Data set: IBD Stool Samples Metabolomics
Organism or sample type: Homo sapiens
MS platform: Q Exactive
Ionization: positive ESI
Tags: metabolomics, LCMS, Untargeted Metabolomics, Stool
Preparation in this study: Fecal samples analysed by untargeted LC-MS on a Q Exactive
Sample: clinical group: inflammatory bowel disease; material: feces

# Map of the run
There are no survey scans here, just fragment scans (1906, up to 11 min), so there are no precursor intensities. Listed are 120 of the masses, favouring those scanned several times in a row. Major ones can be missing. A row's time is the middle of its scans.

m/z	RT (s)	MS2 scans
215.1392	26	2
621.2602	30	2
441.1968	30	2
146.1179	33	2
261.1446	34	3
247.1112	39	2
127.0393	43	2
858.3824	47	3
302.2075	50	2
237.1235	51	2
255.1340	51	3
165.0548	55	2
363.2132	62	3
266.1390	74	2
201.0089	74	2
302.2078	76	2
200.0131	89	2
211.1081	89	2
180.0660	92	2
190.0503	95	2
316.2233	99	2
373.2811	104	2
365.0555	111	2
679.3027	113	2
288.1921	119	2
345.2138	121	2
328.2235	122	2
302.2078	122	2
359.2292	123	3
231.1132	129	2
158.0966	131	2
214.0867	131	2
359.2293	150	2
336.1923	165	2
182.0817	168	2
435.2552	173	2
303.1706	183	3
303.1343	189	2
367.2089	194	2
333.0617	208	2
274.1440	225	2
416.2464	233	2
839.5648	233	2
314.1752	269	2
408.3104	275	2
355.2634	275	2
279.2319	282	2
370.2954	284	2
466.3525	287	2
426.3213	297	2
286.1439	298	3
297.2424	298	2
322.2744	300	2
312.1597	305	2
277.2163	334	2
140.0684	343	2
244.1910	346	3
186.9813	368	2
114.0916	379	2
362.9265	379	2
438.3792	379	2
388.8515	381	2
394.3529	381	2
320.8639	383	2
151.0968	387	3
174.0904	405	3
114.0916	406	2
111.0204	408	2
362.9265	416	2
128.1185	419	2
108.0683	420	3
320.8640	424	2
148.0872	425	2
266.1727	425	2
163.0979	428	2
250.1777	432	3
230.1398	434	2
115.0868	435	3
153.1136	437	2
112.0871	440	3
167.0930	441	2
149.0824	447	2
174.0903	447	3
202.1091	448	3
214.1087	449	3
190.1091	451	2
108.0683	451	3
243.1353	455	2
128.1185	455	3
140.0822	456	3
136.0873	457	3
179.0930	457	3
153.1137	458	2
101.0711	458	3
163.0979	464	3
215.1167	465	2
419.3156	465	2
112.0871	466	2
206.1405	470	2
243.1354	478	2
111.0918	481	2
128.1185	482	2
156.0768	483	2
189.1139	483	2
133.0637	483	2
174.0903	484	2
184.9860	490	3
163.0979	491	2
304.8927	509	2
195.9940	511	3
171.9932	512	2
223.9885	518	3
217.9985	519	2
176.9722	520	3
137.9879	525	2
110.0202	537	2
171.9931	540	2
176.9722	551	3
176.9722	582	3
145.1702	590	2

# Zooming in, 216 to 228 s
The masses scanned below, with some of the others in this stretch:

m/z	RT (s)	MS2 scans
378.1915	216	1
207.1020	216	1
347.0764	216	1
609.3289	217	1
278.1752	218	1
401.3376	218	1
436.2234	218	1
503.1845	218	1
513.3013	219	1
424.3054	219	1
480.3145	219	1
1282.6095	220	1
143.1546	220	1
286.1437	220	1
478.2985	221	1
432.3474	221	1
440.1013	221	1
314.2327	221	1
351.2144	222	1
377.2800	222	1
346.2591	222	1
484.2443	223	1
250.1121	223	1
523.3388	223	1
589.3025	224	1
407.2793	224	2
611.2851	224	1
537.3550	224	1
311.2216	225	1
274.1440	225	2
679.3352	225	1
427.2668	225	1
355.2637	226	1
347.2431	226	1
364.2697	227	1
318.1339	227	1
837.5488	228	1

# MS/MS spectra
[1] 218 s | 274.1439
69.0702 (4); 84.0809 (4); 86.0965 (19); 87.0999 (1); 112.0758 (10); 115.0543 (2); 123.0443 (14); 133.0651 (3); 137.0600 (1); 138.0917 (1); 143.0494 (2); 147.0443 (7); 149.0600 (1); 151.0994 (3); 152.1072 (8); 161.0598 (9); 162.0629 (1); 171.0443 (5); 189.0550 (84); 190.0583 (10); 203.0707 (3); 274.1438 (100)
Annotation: [M+H]+ of C16H19NO3; best candidate, uncertain: O=C(C=CC=Cc1ccc(O)c(O)c1)N1CCCCC1. Likely class: Piperidines.
Annotated peaks: 274.1438 C16H20NO3+ (precursor); 189.0550 C11H9O3+; 171.0443 C11H7O2+; 161.0598 C10H9O2+; 152.1072 C9H14NO+; 147.0443 C9H7O2+; 133.0651 C9H9O+; 123.0443 C7H7O2+; 112.0758 C6H10NO+; 86.0965 C5H12N+; 84.0809 C5H10N+; 69.0702 C5H9+
Candidates for C16H19NO3 [M+H]+, with the chance of each: O=C(C=CC=Cc1ccc(O)c(O)c1)N1CCCCC1: 0.66; none of these: 0.34

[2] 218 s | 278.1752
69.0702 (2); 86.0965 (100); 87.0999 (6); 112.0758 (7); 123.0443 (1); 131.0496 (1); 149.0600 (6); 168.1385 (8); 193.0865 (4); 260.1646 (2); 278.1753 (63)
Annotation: Likely O=C(CCCCc1ccc(O)c(O)c1)N1CCCCC1 (C16H23NO3, [M+H]+). Likely class: Piperidines.
Annotated peaks: 278.1753 C16H24NO3+ (precursor); 168.1385 C10H18NO+ (piece *CCCCC(=O)N1CCCCC1); 149.0600 C9H9O2+; 112.0758 C6H10NO+ (piece *C(=O)N1CCCCC1); 86.0965 C5H12N+ (piece *N1CCCCC1)
Candidates for C16H23NO3 [M+H]+, with the chance of each: O=C(CCCCc1ccc(O)c(O)c1)N1CCCCC1: 0.80; none of these: 0.20

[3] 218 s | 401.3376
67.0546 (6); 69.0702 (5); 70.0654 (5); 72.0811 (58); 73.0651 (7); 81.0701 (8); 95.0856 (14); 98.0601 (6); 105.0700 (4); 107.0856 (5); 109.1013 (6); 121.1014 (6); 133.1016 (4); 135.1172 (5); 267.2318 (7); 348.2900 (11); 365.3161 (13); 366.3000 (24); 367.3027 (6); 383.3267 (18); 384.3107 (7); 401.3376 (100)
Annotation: Likely formula C22H44N2O4 ([M+H]+, ion C22H45N2O4+).
Annotated peaks: 401.3376 C22H45N2O4+ (precursor); 384.3107 C22H42NO4+; 383.3267 C22H43N2O3+; 366.3000 C22H40NO3+; 365.3161 C22H41N2O2+; 348.2900 C22H38NO2+; 267.2318 C17H31O2+; 135.1172 C10H15+; 133.1016 C10H13+; 121.1014 C9H13+; 109.1013 C8H13+; 107.0856 C8H11+; 105.0700 C8H9+; 98.0601 C5H8NO+; 95.0856 C7H11+; 81.0701 C6H9+; 73.0651 C4H9O+; 72.0811 C4H10N+; 70.0654 C4H8N+; 69.0702 C5H9+; 67.0546 C5H7+

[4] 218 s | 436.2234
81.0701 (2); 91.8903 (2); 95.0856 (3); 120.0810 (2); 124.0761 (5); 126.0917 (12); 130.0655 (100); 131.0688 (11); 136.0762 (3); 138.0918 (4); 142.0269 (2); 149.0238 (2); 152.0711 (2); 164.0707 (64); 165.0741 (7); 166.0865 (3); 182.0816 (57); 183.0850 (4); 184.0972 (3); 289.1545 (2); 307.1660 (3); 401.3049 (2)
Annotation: Tentative composition C25H30N3O4+.
Annotated peaks: 182.0816 C9H12NO3+; 164.0707 C9H10NO2+; 130.0655 C9H8N+; 126.0917 C7H12NO+; 124.0761 C7H10NO+

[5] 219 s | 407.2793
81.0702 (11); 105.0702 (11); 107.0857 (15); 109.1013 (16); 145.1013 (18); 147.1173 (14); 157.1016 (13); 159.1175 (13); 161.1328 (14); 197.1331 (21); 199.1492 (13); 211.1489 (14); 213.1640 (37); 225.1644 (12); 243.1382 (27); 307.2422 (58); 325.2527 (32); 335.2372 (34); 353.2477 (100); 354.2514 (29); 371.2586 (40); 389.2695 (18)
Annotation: Neutral formula C24H38O5 ([M+H]+); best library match 3-alpha-7-beta-12-keto, SMILES CC(CCC(=O)O)C1CCC2C3C(O)CC4CC(O)CCC4(C)C3CC(=O)C12C. (Steroids and steroid derivatives).
Annotated peaks: 389.2695 C24H37O4+; 371.2586 C24H35O3+; 353.2477 C24H33O2+; 335.2372 C24H31O+; 325.2527 C23H33O+; 307.2422 C23H31+; 213.1640 C16H21+; 211.1489 C16H19+; 199.1492 C15H19+; 197.1331 C15H17+; 161.1328 C12H17+; 159.1175 C12H15+; 157.1016 C12H13+; 147.1173 C11H15+; 145.1013 C11H13+; 109.1013 C8H13+; 107.0857 C8H11+; 105.0702 C8H9+; 81.0702 C6H9+

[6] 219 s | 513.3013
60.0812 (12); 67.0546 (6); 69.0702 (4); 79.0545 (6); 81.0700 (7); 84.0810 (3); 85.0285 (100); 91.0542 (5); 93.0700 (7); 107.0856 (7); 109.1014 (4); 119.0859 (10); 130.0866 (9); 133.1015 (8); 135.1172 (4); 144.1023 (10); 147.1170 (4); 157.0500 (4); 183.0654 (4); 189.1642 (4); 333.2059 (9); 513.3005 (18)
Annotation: Small ions: 144.1023 C7H14NO2+, 133.1015 C10H13+, 130.0866 C6H12NO2+, 119.0859 C9H11+, 107.0856 C8H11+, 93.0700 C7H9+, 91.0542 C7H7+, 85.0285 C4H5O2+, 81.0700 C6H9+, 79.0545 C6H7+, 67.0546 C5H7+, 60.0812 C3H10N+. Tentative formulas, best first: C22H45N2O11+, score 0.24.

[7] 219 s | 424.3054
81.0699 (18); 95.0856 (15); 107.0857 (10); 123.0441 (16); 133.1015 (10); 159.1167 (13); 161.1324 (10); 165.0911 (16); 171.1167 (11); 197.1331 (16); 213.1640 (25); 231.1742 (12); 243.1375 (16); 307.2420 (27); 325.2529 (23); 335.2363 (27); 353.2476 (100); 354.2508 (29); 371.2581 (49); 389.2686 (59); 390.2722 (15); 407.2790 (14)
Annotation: Elutes with scan 5, and together they fit one molecule, C24H38O5, as [M+H]+ there and [M+NH4]+ here. That would make the ion C24H42NO5+.
Annotated peaks: 407.2790 C24H39O5+; 389.2686 C24H37O4+; 371.2581 C24H35O3+; 353.2476 C24H33O2+; 325.2529 C23H33O+; 307.2420 C23H31+; 231.1742 C16H23O+; 213.1640 C16H21+; 197.1331 C15H17+; 171.1167 C13H15+; 165.0911 C10H13O2+; 161.1324 C12H17+; 159.1167 C12H15+; 133.1015 C10H13+; 123.0441 C7H7O2+; 107.0857 C8H11+; 95.0856 C7H11+; 81.0699 C6H9+

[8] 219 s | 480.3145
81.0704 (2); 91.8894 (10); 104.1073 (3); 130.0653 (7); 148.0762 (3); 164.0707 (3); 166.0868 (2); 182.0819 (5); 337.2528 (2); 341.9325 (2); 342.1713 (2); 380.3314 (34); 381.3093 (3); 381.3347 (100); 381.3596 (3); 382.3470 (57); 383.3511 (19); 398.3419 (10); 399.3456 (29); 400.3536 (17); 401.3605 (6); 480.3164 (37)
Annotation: Tentative composition C27H46NO4S+. A better scan would help confirm this.

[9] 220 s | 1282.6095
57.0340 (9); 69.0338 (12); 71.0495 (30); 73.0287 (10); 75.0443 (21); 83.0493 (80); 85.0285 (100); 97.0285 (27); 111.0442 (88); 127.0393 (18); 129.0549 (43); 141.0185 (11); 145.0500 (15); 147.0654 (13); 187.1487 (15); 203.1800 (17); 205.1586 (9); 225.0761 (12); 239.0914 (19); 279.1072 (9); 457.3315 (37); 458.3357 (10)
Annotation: Likely formula C34H40N4O8 ([2M+NH4]+, ion C68H84N9O16+). Another ion of the same compound would help confirm this.
Annotated peaks: 457.3315 C29H45O4+; 279.1072 C11H19O8+; 239.0914 C12H15O5+; 225.0761 C11H13O5+; 205.1586 C14H21O+; 203.1800 C15H23+; 187.1487 C14H19+; 147.0654 C6H11O4+; 145.0500 C6H9O4+; 141.0185 C6H5O4+; 129.0549 C6H9O3+; 127.0393 C6H7O3+; 111.0442 C6H7O2+; 97.0285 C5H5O2+; 85.0285 C4H5O2+; 83.0493 C5H7O+; 75.0443 C3H7O2+; 73.0287 C3H5O2+; 71.0495 C4H7O+; 69.0338 C4H5O+; 57.0340 C3H5O+

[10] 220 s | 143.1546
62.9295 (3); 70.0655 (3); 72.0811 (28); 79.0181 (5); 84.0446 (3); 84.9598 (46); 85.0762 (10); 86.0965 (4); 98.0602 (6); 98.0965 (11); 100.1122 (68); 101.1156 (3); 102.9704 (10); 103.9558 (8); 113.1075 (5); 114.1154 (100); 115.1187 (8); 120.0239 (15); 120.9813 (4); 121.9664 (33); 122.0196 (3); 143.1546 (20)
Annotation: Likely formula C8H18N2 ([M+H]+, ion C8H19N2+).
Annotated peaks: 143.1546 C8H19N2+ (precursor); 113.1075 C6H13N2+; 100.1122 C6H14N+; 98.0965 C6H12N+; 86.0965 C5H12N+; 85.0762 C4H9N2+; 72.0811 C4H10N+

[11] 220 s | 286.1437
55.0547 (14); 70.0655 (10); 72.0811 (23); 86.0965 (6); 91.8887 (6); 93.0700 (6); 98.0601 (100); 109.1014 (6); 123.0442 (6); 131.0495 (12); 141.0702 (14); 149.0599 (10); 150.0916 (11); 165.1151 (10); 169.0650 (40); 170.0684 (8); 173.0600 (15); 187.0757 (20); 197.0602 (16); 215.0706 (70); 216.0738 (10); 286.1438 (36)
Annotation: Likely formula C17H19NO3 ([M+H]+, ion C17H20NO3+).
Annotated peaks: 286.1438 C17H20NO3+ (precursor); 215.0706 C13H11O3+; 197.0602 C13H9O2+; 187.0757 C12H11O2+; 173.0600 C11H9O2+; 169.0650 C12H9O+; 150.0916 C9H12NO+; 149.0599 C9H9O2+; 141.0702 C11H9+; 131.0495 C9H7O+; 123.0442 C7H7O2+; 109.1014 C8H13+; 98.0601 C5H8NO+; 93.0700 C7H9+; 86.0965 C5H12N+; 72.0811 C4H10N+; 70.0655 C4H8N+; 55.0547 C4H7+
Candidates for C17H19NO3 [M+H]+, with the chance of each: O=C(C=CC=CC=Cc1ccc(O)c(O)c1)N1CCCC1 (in silico): 0.17; none of these: 0.83

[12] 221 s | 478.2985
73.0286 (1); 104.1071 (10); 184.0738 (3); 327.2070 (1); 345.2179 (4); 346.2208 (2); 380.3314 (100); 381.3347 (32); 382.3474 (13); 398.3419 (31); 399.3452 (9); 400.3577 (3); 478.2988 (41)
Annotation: Tentative composition C27H44NO4S+. Likely class: Steroids and steroid derivatives.
Annotated peaks: 478.2988 C27H44NO4S+ (precursor); 398.3419 C27H44NO+; 382.3474 C27H44N+; 380.3314 C27H42N+; 104.1071 C5H14NO+

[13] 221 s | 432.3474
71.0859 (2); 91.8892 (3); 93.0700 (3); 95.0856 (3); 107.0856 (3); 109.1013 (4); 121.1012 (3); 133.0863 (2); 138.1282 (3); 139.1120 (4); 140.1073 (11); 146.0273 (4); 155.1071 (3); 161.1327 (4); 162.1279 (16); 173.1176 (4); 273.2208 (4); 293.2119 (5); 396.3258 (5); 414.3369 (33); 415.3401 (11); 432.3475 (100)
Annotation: Likely formula C27H45NO3 ([M+H]+, ion C27H46NO3+). Likely class: Steroids and steroid derivatives.
Annotated peaks: 432.3475 C27H46NO3+ (precursor); 414.3369 C27H44NO2+; 396.3258 C27H42NO+; 293.2119 C18H29O3+; 173.1176 C9H17O3+; 162.1279 C11H16N+; 161.1327 C12H17+; 155.1071 C9H15O2+; 140.1073 C8H14NO+; 139.1120 C9H15O+; 138.1282 C9H16N+; 121.1012 C9H13+; 109.1013 C8H13+; 107.0856 C8H11+; 95.0856 C7H11+; 93.0700 C7H9+; 71.0859 C5H11+

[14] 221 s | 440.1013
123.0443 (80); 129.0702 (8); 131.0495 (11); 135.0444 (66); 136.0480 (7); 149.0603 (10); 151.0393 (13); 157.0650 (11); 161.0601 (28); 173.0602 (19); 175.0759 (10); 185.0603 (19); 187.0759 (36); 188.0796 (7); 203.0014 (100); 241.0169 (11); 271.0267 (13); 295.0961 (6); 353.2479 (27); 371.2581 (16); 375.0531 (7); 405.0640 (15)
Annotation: Likely formula C19H18O9S ([M+NH4]+, ion C19H22NO9S+). Likely class: Furanoid lignans.
Annotated peaks: 405.0640 C19H17O8S+; 375.0531 C18H15O7S+; 295.0961 C18H15O4+; 271.0267 C11H11O6S+; 241.0169 C10H9O5S+; 203.0014 C7H7O5S+; 187.0759 C12H11O2+; 185.0603 C12H9O2+; 175.0759 C11H11O2+; 173.0602 C11H9O2+; 161.0601 C10H9O2+; 157.0650 C11H9O+; 151.0393 C8H7O3+; 149.0603 C9H9O2+; 135.0444 C8H7O2+; 131.0495 C9H7O+; 129.0702 C10H9+; 123.0443 C7H7O2+
Candidates for C19H18O9S [M+NH4]+, with the chance of each: O=S(=O)(O)Oc1ccc(C2OCC3C(c4ccc5c(c4)OCO5)OCC23)cc1O (in silico): 0.06; O=S(=O)(O)Oc1cc(C2OCC3C(c4ccc5c(c4)OCO5)OCC23)ccc1O (in silico): 0.05; none of these: 0.89

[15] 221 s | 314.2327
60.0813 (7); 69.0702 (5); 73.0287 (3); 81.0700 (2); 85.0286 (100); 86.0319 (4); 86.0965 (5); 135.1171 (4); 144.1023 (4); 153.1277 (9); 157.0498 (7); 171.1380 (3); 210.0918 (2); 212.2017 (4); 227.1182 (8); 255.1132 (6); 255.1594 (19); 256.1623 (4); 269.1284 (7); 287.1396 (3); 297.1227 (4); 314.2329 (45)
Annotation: Level 3: CAR 10:1 | C17H31NO4 | [M+H]+.
Annotated peaks: 314.2329 C17H32NO4+ (precursor); 255.1594 C14H23O4+; 157.0498 C7H9O4+; 153.1277 C10H17O+; 86.0965 C5H12N+; 85.0286 C4H5O2+; 69.0702 C5H9+; 60.0813 C3H10N+

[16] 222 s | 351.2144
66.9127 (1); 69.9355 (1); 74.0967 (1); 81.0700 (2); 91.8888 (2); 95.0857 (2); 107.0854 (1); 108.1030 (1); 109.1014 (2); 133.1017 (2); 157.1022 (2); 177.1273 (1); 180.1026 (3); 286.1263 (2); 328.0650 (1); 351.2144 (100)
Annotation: Ion formula C18H32NaO5+; adduct and structure open. Another ion of the same compound would help confirm this.

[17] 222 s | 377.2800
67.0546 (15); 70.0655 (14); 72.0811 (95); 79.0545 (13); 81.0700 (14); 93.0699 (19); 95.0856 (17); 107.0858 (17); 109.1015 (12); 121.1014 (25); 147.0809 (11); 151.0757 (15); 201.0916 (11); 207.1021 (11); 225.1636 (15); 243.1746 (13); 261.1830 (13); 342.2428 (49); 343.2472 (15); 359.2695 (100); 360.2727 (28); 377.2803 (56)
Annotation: Likely formula C22H36N2O3 ([M+H]+, ion C22H37N2O3+).
Annotated peaks: 377.2803 C22H37N2O3+ (precursor); 359.2695 C22H35N2O2+; 342.2428 C22H32NO2+; 243.1746 C17H23O+; 207.1021 C12H15O3+; 201.0916 C13H13O2+; 151.0757 C9H11O2+; 147.0809 C10H11O+; 121.1014 C9H13+; 109.1015 C8H13+; 107.0858 C8H11+; 95.0856 C7H11+; 93.0699 C7H9+; 81.0700 C6H9+; 79.0545 C6H7+; 72.0811 C4H10N+; 70.0655 C4H8N+; 67.0546 C5H7+

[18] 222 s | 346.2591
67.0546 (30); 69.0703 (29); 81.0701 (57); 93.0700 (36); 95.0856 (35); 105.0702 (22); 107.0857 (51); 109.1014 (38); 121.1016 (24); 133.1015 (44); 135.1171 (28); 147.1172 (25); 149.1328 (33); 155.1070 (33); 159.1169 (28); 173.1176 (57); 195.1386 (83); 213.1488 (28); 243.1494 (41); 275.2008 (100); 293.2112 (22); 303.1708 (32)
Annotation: Likely formula C18H32O5 ([M+NH4]+, ion C18H36NO5+). Likely class: Fatty Acyls.
Annotated peaks: 293.2112 C18H29O3+; 275.2008 C18H27O2+; 213.1488 C12H21O3+; 173.1176 C9H17O3+; 159.1169 C12H15+; 155.1070 C9H15O2+; 149.1328 C11H17+; 147.1172 C11H15+; 135.1171 C10H15+; 133.1015 C10H13+; 121.1016 C9H13+; 109.1014 C8H13+; 107.0857 C8H11+; 105.0702 C8H9+; 95.0856 C7H11+; 93.0700 C7H9+; 81.0701 C6H9+; 69.0703 C5H9+; 67.0546 C5H7+

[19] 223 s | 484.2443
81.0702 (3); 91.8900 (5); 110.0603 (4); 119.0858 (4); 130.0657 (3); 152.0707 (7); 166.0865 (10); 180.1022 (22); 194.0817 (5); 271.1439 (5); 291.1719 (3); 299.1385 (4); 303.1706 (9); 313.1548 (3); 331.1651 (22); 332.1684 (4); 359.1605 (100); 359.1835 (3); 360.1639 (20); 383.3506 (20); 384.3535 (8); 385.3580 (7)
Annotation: Likely formula C26H33N3O6 ([M+H]+, ion C26H34N3O6+). Likely class: Tetrapyrroles and derivatives.
Annotated peaks: 359.1605 C19H23N2O5+; 331.1651 C18H23N2O4+; 303.1706 C17H23N2O3+; 271.1439 C16H19N2O2+; 194.0817 C10H12NO3+; 180.1022 C10H14NO2+; 166.0865 C9H12NO2+; 152.0707 C8H10NO2+

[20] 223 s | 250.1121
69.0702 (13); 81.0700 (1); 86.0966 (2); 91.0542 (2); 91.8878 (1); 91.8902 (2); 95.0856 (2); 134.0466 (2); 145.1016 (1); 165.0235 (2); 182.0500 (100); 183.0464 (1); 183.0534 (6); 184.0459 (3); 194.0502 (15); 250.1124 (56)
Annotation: [M+H]+ of C11H15N5S; best candidate, uncertain: N-(3-methylbut-2-enyl)-2-methylsulfanyl-7H-purin-6-amine, CSc1nc(NCC=C(C)C)c2[nH]cnc2n1.
Annotated peaks: 250.1124 C11H16N5S+ (precursor); 194.0502 C7H8N5S+; 182.0500 C6H8N5S+; 69.0702 C5H9+
Candidates for C11H15N5S [M+H]+, with the chance of each: N-(3-methylbut-2-enyl)-2-methylsulfanyl-7H-purin-6-amine, CSc1nc(NCC=C(C)C)c2[nH]cnc2n1: 0.62; none of these: 0.38

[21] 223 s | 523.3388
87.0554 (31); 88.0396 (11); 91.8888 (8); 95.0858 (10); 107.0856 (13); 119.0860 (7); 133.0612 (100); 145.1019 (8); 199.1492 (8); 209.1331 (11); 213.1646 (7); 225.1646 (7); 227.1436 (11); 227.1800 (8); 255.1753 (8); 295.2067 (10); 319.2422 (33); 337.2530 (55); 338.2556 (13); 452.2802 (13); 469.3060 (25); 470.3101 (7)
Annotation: Tentative: Asn-CA (C28H46N2O7, [M+H]+), CC(CCC(=O)NC(CC(N)=O)C(=O)O)C1CCC2C3C(O)CC4CC(O)CCC4(C)C3CC(O)C12C, or a close isomer. The spectrum does not separate it from Asn-aMCA (CC(CCC(=O)NC(CC(N)=O)C(=O)O)C1CCC2C3C(O)C(O)C4CC(O)CCC4(C)C3CCC12C).
Annotated peaks: 469.3060 C28H41N2O4+; 452.2802 C28H38NO4+; 255.1753 C18H23O+; 227.1800 C17H23+; 227.1436 C16H19O+; 225.1646 C17H21+; 213.1646 C16H21+; 209.1331 C16H17+; 199.1492 C15H19+; 145.1019 C11H13+; 133.0612 C4H9N2O3+; 119.0860 C9H11+; 107.0856 C8H11+; 95.0858 C7H11+; 88.0396 C3H6NO2+; 87.0554 C3H7N2O+

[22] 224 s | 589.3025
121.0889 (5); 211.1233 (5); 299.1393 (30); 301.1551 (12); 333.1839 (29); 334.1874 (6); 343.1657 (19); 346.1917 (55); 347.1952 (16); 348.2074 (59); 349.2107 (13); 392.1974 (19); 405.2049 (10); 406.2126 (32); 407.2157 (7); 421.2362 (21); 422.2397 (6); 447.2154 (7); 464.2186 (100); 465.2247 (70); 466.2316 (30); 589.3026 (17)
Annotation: Likely formula C33H40N4O6 ([M+H]+, ion C33H41N4O6+). Likely class: Tetrapyrroles and derivatives.
Annotated peaks: 589.3026 C33H41N4O6+ (precursor); 464.2186 C26H30N3O5+; 421.2362 C25H31N3O3+•; 406.2126 C24H28N3O3+; 405.2049 C24H27N3O3+•; 392.1974 C23H26N3O3+; 348.2074 C22H26N3O+; 346.1917 C22H24N3O+; 343.1657 C19H23N2O4+; 333.1839 C21H23N3O+•; 301.1551 C17H21N2O3+; 299.1393 C17H19N2O3+; 211.1233 C14H15N2+
Candidates for C33H40N4O6 [M+H]+, with the chance of each: CC=C1C(=CC2=NC(=Cc3[nH]c(CC4NC(=O)C(CC)=C4C)c(C)c3CCC(=O)O)C(CCC(=O)O)=C2C)NC(=O)C1C (in silico): 0.10; none of these: 0.90

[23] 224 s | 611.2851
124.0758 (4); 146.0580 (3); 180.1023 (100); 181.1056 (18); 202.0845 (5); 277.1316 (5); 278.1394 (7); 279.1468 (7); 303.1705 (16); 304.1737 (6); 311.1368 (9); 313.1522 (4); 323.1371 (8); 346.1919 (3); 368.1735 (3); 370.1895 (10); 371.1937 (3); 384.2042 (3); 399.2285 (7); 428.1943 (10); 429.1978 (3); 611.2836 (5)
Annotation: Comes out with scan 22, and together they fit one molecule, C33H40N4O6, as [M+H]+ there and [M+Na]+ here. The ion is then C33H40N4NaO6+.
Annotated peaks: 611.2836 C33H40N4NaO6+ (precursor); 428.1943 C24H27N3NaO3+; 399.2285 C23H31N2O4+; 370.1895 C22H25N3NaO+; 323.1371 C17H20N2NaO3+; 311.1368 C16H20N2NaO3+; 303.1705 C17H23N2O3+; 279.1468 C16H20N2NaO+; 278.1394 C15H20NO4+; 277.1316 C16H18N2NaO+; 202.0845 C10H13NNaO2+; 180.1023 C10H14NO2+; 124.0758 C7H10NO+
Candidates for C33H40N4O6 [M+Na]+, with the chance of each: C=CC1=C(C)C(Cc2[nH]c(Cc3[nH]c(CC4NC(=O)C(C)=C4C=C)c(C)c3CCC(=O)O)c(CCC(=O)O)c2C)NC1=O: 0.23; none of these: 0.77

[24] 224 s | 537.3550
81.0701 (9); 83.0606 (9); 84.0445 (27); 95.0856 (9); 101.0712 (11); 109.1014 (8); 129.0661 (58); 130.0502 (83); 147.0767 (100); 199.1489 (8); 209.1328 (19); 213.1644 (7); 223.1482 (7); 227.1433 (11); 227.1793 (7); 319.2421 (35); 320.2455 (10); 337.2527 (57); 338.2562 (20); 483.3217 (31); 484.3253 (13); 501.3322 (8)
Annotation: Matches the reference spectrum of Gln-CA. Formula C29H48N2O7, ion [M+H]+, structure CC(CCC(=O)NC(CCC(N)=O)C(=O)O)C1CCC2C3C(O)CC4CC(O)CCC4(C)C3CC(O)C12C. Could also be Gln-aMCA (CC(CCC(=O)NC(CCC(N)=O)C(=O)O)C1CCC2C3C(O)C(O)C4CC(O)CCC4(C)C3CCC12C).
Annotated peaks: 501.3322 C29H45N2O5+; 483.3217 C29H43N2O4+; 227.1793 C17H23+; 227.1433 C16H19O+; 223.1482 C17H19+; 213.1644 C16H21+; 209.1328 C16H17+; 199.1489 C15H19+; 147.0767 C5H11N2O3+; 130.0502 C5H8NO3+; 129.0661 C5H9N2O2+; 101.0712 C4H9N2O+; 95.0856 C7H11+; 84.0445 C4H6NO+; 83.0606 C4H7N2+

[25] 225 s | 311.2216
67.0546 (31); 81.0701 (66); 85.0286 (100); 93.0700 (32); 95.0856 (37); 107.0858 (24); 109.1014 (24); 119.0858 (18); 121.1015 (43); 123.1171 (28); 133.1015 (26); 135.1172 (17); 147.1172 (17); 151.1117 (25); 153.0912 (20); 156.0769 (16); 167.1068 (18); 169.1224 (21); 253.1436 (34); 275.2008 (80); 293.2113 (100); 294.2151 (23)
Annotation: Ion formula C18H31O4+; adduct and structure open.
Annotated peaks: 293.2113 C18H29O3+; 275.2008 C18H27O2+; 253.1436 C14H21O4+; 169.1224 C10H17O2+; 167.1068 C10H15O2+; 153.0912 C9H13O2+; 151.1117 C10H15O+; 147.1172 C11H15+; 135.1172 C10H15+; 133.1015 C10H13+; 123.1171 C9H15+; 121.1015 C9H13+; 119.0858 C9H11+; 109.1014 C8H13+; 107.0858 C8H11+; 95.0856 C7H11+; 93.0700 C7H9+; 85.0286 C4H5O2+; 81.0701 C6H9+; 67.0546 C5H7+

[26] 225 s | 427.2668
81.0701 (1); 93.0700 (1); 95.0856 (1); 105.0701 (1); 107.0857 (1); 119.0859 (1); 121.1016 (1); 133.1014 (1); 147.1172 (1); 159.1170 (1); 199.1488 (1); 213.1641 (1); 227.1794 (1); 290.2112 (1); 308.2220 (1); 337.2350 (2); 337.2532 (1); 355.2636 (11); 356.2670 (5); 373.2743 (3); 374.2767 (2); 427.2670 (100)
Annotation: Ion formula C21H40NaO7+; adduct and structure open. Another ion of the same compound would help confirm this.

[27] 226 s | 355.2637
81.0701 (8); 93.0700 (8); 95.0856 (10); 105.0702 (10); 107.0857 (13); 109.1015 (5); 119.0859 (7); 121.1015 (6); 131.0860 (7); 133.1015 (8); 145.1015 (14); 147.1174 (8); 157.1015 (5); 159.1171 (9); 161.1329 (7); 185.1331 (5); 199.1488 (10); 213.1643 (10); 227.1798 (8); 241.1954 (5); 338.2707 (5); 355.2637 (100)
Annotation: Ion formula C24H35O2+; adduct and structure open. Likely class: Steroids and steroid derivatives. Possibly formed in the source.
Annotated peaks: 355.2637 C24H35O2+ (precursor); 241.1954 C18H25+; 227.1798 C17H23+; 213.1643 C16H21+; 199.1488 C15H19+; 185.1331 C14H17+; 161.1329 C12H17+; 159.1171 C12H15+; 157.1015 C12H13+; 147.1174 C11H15+; 145.1015 C11H13+; 133.1015 C10H13+; 131.0860 C10H11+; 121.1015 C9H13+; 119.0859 C9H11+; 109.1015 C8H13+; 107.0857 C8H11+; 105.0702 C8H9+; 95.0856 C7H11+; 93.0700 C7H9+; 81.0701 C6H9+

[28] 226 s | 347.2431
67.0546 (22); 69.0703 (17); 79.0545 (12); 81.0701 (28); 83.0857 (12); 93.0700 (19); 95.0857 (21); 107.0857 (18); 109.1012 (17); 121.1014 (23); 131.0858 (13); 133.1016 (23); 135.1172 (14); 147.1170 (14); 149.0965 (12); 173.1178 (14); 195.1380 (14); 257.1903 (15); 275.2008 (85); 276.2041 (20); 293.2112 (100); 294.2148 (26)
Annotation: Likely formula C18H34O6 ([M+H]+, ion C18H35O6+). Likely class: Fatty Acyls.
Annotated peaks: 293.2112 C18H29O3+; 275.2008 C18H27O2+; 257.1903 C18H25O+; 173.1178 C9H17O3+; 149.0965 C10H13O+; 147.1170 C11H15+; 135.1172 C10H15+; 133.1016 C10H13+; 131.0858 C10H11+; 121.1014 C9H13+; 109.1012 C8H13+; 107.0857 C8H11+; 95.0857 C7H11+; 93.0700 C7H9+; 83.0857 C6H11+; 81.0701 C6H9+; 79.0545 C6H7+; 69.0703 C5H9+; 67.0546 C5H7+

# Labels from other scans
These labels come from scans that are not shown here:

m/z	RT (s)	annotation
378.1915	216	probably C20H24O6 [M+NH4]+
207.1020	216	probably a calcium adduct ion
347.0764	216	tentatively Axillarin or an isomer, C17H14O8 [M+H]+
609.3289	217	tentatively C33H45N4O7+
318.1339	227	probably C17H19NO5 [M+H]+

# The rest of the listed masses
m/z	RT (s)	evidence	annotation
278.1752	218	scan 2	likely O=C(CCCCc1ccc(O)c(O)c1)N1CCCCC1, C16H23NO3 [M+H]+
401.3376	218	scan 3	probably C22H44N2O4 [M+H]+
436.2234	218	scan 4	tentatively C25H30N3O4+
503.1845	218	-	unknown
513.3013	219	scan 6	unknown
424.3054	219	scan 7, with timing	probably [M+NH4]+ of the molecule that gives 407.2793 (putatively 3-alpha-7-beta-12-keto)
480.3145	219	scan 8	tentatively C27H46NO4S+
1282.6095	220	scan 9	probably C34H40N4O8 [2M+NH4]+
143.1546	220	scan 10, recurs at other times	probably C8H18N2 [M+H]+ (perhaps background, or a peak's tail)
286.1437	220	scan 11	probably C17H19NO3 [M+H]+
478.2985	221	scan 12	tentatively C27H44NO4S+
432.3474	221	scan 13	probably C27H45NO3 [M+H]+
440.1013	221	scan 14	probably C19H18O9S [M+NH4]+
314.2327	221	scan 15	CAR 10:1, C17H31NO4 [M+H]+
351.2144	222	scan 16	probably C18H32NaO5+
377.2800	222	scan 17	probably C22H36N2O3 [M+H]+
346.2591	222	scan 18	probably C18H32O5 [M+NH4]+
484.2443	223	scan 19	probably C26H33N3O6 [M+H]+
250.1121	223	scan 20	tentatively N-(3-methylbut-2-enyl)-2-methylsulfanyl-7H-purin-6-amine, C11H15N5S [M+H]+
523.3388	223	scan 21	tentatively Asn-CA or an isomer, C28H46N2O7 [M+H]+
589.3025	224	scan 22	probably C33H40N4O6 [M+H]+
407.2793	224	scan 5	putatively 3-alpha-7-beta-12-keto, C24H38O5 [M+H]+
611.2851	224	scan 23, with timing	probably [M+Na]+ of the molecule that gives 589.3025 (C33H40N4O6)
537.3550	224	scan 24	putatively Gln-CA or an isomer, C29H48N2O7 [M+H]+
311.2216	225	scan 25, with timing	probably [M+H-2H2O]+ of the molecule that gives 347.2431 (C18H34O6)
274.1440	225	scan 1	tentatively O=C(C=CC=Cc1ccc(O)c(O)c1)N1CCCCC1, C16H19NO3 [M+H]+
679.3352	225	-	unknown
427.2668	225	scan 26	probably C21H40NaO7+
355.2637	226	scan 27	C24H35O2+
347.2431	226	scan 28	probably C18H34O6 [M+H]+
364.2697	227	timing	probably [M+NH4]+ of the molecule that gives 347.2431 (C18H34O6)
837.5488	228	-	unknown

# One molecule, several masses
- At 224 s, 2 masses probably come from one molecule, C33H40N4O6: 589.3025 [M+H]+ and 611.2851 [M+Na]+.
- At 224 s, 2 masses probably come from one molecule, putatively 3-alpha-7-beta-12-keto (C24H38O5): 407.2793 [M+H]+ and 424.3054 [M+NH4]+.
- At 226 s, 3 masses probably come from one molecule, C18H34O6: 347.2431 [M+H]+, 364.2697 [M+NH4]+ and 311.2216 [M+H-2H2O]+.